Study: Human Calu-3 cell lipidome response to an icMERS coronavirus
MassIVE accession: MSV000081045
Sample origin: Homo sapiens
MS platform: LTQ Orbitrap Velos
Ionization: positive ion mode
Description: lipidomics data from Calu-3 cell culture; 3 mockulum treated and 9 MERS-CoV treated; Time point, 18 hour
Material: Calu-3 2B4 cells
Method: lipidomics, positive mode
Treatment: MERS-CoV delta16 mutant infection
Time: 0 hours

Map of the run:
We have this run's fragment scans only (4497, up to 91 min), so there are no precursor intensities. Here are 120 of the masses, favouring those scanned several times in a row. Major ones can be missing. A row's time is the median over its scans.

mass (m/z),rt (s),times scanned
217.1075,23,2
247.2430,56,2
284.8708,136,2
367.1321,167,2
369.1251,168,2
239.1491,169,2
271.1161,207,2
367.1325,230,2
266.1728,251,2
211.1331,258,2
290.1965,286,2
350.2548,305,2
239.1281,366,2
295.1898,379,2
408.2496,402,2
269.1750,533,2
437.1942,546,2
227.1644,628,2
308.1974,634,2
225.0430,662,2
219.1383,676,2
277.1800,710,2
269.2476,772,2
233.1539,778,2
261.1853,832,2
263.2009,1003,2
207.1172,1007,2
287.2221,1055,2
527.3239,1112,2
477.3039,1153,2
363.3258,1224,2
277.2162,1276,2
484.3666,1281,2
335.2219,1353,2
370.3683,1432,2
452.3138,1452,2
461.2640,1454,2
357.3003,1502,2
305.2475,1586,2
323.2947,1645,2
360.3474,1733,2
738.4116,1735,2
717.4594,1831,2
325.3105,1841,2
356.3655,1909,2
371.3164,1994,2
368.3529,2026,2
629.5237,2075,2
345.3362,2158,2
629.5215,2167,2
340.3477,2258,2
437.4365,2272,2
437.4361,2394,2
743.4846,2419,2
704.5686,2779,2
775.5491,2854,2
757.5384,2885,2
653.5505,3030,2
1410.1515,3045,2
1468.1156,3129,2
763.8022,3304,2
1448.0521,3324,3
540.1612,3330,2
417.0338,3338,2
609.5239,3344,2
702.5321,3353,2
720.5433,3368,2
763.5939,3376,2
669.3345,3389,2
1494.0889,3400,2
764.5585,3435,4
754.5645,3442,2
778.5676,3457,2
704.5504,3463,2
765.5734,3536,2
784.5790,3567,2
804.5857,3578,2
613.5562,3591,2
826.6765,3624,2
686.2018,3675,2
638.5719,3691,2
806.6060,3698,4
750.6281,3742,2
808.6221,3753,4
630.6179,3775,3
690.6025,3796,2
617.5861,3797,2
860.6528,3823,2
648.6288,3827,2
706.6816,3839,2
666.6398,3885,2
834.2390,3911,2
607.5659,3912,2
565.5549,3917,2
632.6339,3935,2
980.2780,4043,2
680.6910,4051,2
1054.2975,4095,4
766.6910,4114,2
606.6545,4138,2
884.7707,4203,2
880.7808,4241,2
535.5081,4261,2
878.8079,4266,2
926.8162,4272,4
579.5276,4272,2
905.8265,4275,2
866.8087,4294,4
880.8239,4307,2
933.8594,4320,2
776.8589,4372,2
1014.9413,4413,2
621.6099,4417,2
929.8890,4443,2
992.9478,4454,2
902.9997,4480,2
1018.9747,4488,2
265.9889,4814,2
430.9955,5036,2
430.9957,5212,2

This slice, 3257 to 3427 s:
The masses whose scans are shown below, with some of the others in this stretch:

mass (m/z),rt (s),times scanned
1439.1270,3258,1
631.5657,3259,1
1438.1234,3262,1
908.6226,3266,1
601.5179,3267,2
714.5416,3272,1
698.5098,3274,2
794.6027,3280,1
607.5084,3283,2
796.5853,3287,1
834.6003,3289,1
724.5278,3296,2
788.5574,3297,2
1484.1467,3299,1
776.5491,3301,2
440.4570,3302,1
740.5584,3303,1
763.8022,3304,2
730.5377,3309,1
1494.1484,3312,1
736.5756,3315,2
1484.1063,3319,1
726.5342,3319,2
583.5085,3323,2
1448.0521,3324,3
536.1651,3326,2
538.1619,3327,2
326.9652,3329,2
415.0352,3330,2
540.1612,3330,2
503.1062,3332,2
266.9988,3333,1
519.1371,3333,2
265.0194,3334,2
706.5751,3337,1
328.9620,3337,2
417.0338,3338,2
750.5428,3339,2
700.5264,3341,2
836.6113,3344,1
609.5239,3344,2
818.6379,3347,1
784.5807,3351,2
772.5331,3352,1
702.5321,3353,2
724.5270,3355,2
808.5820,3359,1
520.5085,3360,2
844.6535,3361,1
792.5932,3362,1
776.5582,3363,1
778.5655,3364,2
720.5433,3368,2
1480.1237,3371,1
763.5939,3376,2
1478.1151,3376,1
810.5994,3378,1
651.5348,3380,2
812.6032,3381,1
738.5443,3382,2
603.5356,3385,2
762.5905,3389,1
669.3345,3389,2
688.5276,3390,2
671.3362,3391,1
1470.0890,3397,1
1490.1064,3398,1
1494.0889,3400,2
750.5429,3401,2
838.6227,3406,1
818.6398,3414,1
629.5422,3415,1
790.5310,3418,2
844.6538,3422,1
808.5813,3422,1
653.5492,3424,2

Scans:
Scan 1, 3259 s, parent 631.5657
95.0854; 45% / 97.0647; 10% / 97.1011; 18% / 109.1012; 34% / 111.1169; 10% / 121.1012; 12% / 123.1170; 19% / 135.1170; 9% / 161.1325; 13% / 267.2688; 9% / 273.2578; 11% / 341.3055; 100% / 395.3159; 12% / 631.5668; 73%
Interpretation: Likely formula C41H76O5 ([M+H-H2O]+, ion C41H75O4+). (p = 0.91). Likely class: Glycerolipids.
Annotated peaks:
  95.0854: C7H11+
  97.0647: C6H9O+
  97.1011: C7H13+
  109.1012: C8H13+
  111.1169: C8H15+
  121.1012: C9H13+
  123.1170: C9H15+
  135.1170: C10H15+
  161.1325: C12H17+
  267.2688: C18H35O+
  273.2578: C20H33+
  341.3055: C21H41O3+
  395.3159: C24H43O4+
  631.5668: precursor

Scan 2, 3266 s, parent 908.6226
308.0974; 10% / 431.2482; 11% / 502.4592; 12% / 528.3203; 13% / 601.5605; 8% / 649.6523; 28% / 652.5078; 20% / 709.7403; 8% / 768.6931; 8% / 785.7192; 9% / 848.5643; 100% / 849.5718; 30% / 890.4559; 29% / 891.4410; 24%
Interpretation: Ion formula probably C47H91NO13P+. This scan alone may not settle the call. (p = 0.72).
Annotated peaks:
  308.0974: C11H18NO9+
  528.3203: C28H49O7P+•
  652.5078: C38H71NO5P+
  848.5643: C44H83NO12P+ loss of C3H8O
  849.5718: C44H84NO12P+•

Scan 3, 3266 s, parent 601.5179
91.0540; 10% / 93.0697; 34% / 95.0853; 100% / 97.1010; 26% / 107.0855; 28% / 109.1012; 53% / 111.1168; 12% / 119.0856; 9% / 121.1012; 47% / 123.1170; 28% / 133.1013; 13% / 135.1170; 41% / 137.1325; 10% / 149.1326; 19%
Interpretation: Likely formula C39H70O5 ([M+H-H2O]+, ion C39H69O4+). (p = 0.83).
Annotated peaks:
  91.0540: C7H7+
  93.0697: C7H9+
  95.0853: C7H11+
  97.1010: C7H13+
  107.0855: C8H11+
  109.1012: C8H13+
  111.1168: C8H15+
  119.0856: C9H11+
  121.1012: C9H13+
  123.1170: C9H15+
  133.1013: C10H13+
  135.1170: C10H15+
  137.1325: C10H17+
  149.1326: C11H17+

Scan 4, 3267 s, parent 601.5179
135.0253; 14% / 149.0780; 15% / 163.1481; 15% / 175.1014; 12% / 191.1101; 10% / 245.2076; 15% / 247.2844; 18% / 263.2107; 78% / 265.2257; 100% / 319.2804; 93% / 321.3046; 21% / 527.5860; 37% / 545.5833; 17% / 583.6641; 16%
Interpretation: Ion formula probably C39H69O4+. This scan alone may not settle the call.

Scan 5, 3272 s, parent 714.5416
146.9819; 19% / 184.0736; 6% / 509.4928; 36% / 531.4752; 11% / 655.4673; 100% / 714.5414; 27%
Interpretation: Likely the lipid PC O-30:0 (C38H78NO7P, [M+Na]+). (p = 0.89).
Annotated peaks:
  146.9819: C2H5NaO4P+
  509.4928: C33H65O3+
  531.4752: C33H64NaO3+
  655.4673: C35H69NaO7P+ loss of C3H9N
  714.5414: precursor

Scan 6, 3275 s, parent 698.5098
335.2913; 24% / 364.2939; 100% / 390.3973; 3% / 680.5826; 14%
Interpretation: Ion formula probably C39H73NO7P+. This scan alone may not settle the call.

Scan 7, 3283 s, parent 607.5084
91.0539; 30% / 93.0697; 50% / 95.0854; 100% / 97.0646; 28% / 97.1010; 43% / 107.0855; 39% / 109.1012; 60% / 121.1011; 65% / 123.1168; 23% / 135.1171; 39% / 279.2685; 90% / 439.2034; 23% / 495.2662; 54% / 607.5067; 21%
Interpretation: Ion formula probably C41H67O3+.
Annotated peaks:
  91.0539: C7H7+
  93.0697: C7H9+
  95.0854: C7H11+
  97.0646: C6H9O+
  97.1010: C7H13+
  107.0855: C8H11+
  109.1012: C8H13+
  121.1011: C9H13+
  123.1168: C9H15+
  135.1171: C10H15+
  279.2685: C19H35O+
  607.5067: precursor

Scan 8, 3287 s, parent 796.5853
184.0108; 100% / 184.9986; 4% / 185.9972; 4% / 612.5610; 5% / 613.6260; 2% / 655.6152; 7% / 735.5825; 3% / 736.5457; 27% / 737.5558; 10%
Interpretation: Ion formula probably C45H83NO8P+. This scan alone may not settle the call. Some main peaks are unassigned, so the spectrum may be mixed.

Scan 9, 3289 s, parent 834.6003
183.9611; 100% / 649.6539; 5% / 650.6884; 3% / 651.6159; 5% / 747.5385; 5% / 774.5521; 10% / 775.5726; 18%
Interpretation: Ion formula probably C48H85NO8P+. This scan alone may not settle the call. Some main peaks are unassigned, so the spectrum may be mixed.

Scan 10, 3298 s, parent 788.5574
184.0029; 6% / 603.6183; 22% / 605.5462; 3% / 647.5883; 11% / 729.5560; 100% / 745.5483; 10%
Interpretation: Likely the lipid PC O-36:5 (C44H80NO7P, [M+Na]+). This scan alone may not settle the call. (p = 0.84).
Annotated peaks:
  729.5560: C43H79NaO5P+ loss of CHNO2
  745.5483: C43H79NaO6P+ loss of HNCO

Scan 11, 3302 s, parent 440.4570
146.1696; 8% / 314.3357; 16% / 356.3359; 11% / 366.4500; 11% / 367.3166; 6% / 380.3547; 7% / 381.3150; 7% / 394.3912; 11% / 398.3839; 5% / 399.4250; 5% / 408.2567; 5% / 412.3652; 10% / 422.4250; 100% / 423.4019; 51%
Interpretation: Ion formula probably C27H58N3O+. This scan alone may not settle the call. (p = 0.67)

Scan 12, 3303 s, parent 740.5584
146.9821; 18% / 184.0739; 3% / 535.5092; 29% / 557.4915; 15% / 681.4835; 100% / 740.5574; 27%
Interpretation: Tentatively the lipid PC O-32:1 (C40H80NO7P, [M+Na]+). (p = 0.55).
Annotated peaks:
  146.9821: C2H5NaO4P+
  535.5092: C35H67O3+
  681.4835: C37H71NaO7P+ loss of C3H9N
  740.5574: precursor

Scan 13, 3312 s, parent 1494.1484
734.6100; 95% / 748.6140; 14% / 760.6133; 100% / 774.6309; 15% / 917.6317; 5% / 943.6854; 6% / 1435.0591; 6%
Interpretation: Ion formula probably C80H164N2NaO16P2+. This ion alone may not settle the call. Some main peaks are unassigned, so the spectrum may be mixed.

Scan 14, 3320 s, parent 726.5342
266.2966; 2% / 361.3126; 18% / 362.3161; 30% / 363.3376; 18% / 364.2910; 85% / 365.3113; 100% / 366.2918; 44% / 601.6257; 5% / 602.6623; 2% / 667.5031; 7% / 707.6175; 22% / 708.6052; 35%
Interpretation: Ion formula probably C41H75NO7P+. The selected precursor is its M+2 isotope peak.

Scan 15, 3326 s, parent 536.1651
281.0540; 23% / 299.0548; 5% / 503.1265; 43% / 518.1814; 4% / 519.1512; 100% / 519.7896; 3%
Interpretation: Reads as siloxane background ion. This scan alone may not settle the call. (p = 0.93)

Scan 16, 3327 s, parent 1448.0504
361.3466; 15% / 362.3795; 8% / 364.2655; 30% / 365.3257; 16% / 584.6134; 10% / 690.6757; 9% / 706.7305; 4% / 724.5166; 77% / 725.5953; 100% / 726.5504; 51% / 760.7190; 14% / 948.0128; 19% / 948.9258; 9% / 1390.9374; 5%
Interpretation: Ion formula probably C82H149N2O14P2+. This ion alone may not settle the call. Some main peaks are unassigned, so the spectrum may be mixed.

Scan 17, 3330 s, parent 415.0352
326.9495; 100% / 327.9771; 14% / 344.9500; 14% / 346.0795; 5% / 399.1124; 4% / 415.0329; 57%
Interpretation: Reads as inorganic or metal-containing ion. (p = 0.80)

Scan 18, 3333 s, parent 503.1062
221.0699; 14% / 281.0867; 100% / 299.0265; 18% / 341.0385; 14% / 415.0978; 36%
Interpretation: Reads as siloxane background ion. This scan alone may not settle the call. (p = 0.93)

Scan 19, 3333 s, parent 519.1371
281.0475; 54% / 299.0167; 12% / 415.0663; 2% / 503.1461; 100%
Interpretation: Reads as siloxane background ion. (p = 0.95)

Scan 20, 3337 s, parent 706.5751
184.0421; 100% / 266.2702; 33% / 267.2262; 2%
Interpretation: Ion formula probably C39H81NO7P+. This scan alone may not settle the call.

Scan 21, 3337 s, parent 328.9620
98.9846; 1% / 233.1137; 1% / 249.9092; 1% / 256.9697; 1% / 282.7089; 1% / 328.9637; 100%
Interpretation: Reads as inorganic or metal-containing ion. (p = 0.65)

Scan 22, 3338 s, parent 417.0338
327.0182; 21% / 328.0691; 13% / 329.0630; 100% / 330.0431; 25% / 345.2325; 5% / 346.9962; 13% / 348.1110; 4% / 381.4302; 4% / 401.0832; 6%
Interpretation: Reads as inorganic or metal-containing ion. This scan alone may not settle the call. (p = 0.78)

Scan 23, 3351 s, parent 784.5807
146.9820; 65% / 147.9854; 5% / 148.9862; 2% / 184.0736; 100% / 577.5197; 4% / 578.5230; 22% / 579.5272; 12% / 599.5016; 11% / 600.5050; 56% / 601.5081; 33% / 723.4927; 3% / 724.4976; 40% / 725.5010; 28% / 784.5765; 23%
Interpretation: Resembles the [M+Na]+ spectrum of PC 34:1 (m/z 782.5670); the precursor differs by +H2. (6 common, 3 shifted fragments) So [M+Na]+ of C42H84NO8P. The formula is firmer than the structure.
Annotated peaks:
  146.9820: C2H5NaO4P+
  784.5765: precursor

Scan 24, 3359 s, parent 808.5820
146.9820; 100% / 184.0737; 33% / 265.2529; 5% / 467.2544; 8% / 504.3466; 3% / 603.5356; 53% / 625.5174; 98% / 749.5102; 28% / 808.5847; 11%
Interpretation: Tentatively the lipid PC 36:2 (C44H84NO8P, [M+Na]+). This scan alone may not settle the call. (p = 0.66).
Annotated peaks:
  146.9820: C2H5NaO4P+
  265.2529: C18H33O+
  467.2544: C23H41NaO6P+
  603.5356: C39H71O4+
  749.5102: C41H75NaO8P+ loss of C3H9N
  808.5847: precursor

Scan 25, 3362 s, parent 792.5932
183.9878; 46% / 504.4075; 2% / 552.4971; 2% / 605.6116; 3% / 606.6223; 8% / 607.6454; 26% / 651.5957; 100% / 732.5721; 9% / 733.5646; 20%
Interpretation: Ion formula probably C46H83NO7P+. This scan alone may not settle the call. (p = 0.62).
Annotated peaks:
  732.5721: C44H79NO5P+ loss of C2H4O2

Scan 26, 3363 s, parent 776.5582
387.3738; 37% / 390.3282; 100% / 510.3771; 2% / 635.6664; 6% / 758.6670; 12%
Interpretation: Tentatively the lipid PE O-40:7 (C45H78NO7P, [M+H]+). This scan alone may not settle the call. (p = 0.55)

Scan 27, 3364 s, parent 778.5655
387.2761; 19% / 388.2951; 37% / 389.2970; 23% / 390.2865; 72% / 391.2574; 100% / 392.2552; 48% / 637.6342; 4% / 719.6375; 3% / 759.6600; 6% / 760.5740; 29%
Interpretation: Ion formula probably C45H79NO7P+. The selected precursor is its M+2 isotope peak.

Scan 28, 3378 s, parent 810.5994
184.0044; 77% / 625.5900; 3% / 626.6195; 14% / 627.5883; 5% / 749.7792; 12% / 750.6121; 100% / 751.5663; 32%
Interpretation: Ion formula probably C46H85NO8P+.

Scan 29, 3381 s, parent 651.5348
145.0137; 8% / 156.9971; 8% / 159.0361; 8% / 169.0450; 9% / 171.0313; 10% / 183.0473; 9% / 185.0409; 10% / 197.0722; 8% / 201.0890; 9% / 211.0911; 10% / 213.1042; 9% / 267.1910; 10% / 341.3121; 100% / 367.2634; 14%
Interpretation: The ion is C43H71O4+. This scan alone may not settle the call. Some main peaks are unassigned, so the spectrum may be mixed.

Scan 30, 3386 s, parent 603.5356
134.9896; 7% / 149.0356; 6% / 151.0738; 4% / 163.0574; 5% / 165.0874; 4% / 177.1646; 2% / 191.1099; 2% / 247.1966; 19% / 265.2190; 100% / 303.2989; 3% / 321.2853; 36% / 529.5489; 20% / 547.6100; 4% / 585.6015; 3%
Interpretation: The ion is C39H71O4+. This scan alone may not settle the call.

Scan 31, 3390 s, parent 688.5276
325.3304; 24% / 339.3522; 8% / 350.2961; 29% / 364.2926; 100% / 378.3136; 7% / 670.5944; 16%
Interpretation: The ion is C38H75NO7P+. This scan alone may not settle the call. Some main peaks are unassigned, so the spectrum may be mixed.

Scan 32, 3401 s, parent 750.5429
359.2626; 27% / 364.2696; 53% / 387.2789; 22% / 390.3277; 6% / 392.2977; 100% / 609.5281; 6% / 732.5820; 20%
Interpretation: Ion formula probably C43H77NO7P+.

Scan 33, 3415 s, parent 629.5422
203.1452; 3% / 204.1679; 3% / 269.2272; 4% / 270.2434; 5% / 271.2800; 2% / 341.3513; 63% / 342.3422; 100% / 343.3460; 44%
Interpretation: Ion formula probably C41H71O4+. The selected precursor is its M+2 isotope peak.

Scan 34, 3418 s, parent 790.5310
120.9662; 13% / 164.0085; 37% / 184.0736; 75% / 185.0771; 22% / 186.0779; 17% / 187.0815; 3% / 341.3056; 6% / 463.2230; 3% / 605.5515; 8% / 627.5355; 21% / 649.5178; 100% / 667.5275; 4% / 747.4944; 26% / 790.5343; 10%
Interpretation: Ion formula probably C43H78NNaO8P+. (p = 0.30).
Annotated peaks:
  164.0085: C2H8NNaO4P+
  341.3056: C21H41O3+
  605.5515: C39H73O4+
  747.4944: C41H73NaO8P+ loss of C2H5N
  790.5343: precursor

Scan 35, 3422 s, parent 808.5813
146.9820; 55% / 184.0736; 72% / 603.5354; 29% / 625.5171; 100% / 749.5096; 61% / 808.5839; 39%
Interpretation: Ion formula probably C44H84NNaO8P+. (p = 0.77). Likely class: Glycerophospholipids.
Annotated peaks:
  146.9820: C2H5NaO4P+
  749.5096: C41H75NaO8P+ loss of C3H9N
  808.5839: precursor

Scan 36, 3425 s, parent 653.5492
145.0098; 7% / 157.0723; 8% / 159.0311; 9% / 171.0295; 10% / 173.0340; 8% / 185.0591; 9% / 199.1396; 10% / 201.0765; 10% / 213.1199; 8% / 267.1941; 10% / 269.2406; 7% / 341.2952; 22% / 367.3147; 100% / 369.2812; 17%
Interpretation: The ion is C43H73O4+. This scan alone may not settle the call. Some main peaks are unassigned, so the spectrum may be mixed.

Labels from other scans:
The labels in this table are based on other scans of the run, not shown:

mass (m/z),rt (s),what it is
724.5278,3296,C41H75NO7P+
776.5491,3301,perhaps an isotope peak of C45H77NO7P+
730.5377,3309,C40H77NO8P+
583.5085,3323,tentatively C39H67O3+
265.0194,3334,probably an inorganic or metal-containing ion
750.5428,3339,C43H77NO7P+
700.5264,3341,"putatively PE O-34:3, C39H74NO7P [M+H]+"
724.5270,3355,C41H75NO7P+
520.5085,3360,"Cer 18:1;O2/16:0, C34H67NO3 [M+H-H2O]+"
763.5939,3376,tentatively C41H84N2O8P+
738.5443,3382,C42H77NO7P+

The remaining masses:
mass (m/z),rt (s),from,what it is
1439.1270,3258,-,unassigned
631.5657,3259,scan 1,probably C41H76O5 [M+H-H2O]+
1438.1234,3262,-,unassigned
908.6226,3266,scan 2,tentatively C47H91NO13P+
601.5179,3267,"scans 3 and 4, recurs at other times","probably C39H70O5 [M+H-H2O]+ (perhaps background, or a peak's tail)"
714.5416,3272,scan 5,"likely PC O-30:0, C38H78NO7P [M+Na]+"
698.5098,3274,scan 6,tentatively C39H73NO7P+
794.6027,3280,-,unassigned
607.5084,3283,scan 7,tentatively C41H67O3+
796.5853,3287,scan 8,tentatively C45H83NO8P+ (the spectrum may be mixed)
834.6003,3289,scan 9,tentatively C48H85NO8P+ (the spectrum may be mixed)
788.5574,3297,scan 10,"likely PC O-36:5, C44H80NO7P [M+Na]+"
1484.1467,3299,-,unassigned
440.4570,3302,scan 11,tentatively C27H58N3O+
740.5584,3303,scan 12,"tentatively PC O-32:1, C40H80NO7P [M+Na]+"
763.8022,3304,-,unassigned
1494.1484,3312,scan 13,tentatively C80H164N2NaO16P2+ (the spectrum may be mixed)
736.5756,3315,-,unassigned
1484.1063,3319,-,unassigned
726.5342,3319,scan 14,perhaps an isotope peak of C41H75NO7P+
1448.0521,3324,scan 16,tentatively C82H149N2O14P2+ (the spectrum may be mixed)
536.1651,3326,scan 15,probably a siloxane background ion
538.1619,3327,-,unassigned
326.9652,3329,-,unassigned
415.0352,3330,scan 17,probably an inorganic or metal-containing ion
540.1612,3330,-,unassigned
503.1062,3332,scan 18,probably a siloxane background ion
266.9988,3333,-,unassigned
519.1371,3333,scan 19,probably a siloxane background ion
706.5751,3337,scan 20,tentatively C39H81NO7P+
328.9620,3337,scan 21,probably an inorganic or metal-containing ion
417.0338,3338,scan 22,probably an inorganic or metal-containing ion
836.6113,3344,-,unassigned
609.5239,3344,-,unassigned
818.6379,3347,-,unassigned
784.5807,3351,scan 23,probably C42H84NO8P [M+Na]+
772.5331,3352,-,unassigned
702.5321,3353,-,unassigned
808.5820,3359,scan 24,"tentatively PC 36:2, C44H84NO8P [M+Na]+"
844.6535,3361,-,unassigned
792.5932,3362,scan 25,tentatively C46H83NO7P+
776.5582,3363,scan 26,"tentatively PE O-40:7, C45H78NO7P [M+H]+"
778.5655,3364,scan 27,perhaps an isotope peak of C45H79NO7P+
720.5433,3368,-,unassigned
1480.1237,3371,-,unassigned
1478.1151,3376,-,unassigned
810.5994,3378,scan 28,tentatively C46H85NO8P+
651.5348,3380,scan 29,probably C43H71O4+ (the spectrum may be mixed)
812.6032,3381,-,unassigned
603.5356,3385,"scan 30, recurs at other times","probably C39H71O4+ (perhaps background, or a peak's tail)"
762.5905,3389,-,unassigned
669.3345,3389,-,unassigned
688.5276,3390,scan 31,probably C38H75NO7P+ (the spectrum may be mixed)
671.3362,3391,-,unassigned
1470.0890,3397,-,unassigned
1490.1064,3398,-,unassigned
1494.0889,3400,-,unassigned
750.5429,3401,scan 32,tentatively C43H77NO7P+
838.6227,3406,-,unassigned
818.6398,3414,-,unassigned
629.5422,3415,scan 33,perhaps an isotope peak of C41H71O4+
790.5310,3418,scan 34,tentatively C43H78NNaO8P+
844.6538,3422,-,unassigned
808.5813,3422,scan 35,tentatively C44H84NNaO8P+
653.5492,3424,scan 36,probably C43H73O4+ (the spectrum may be mixed)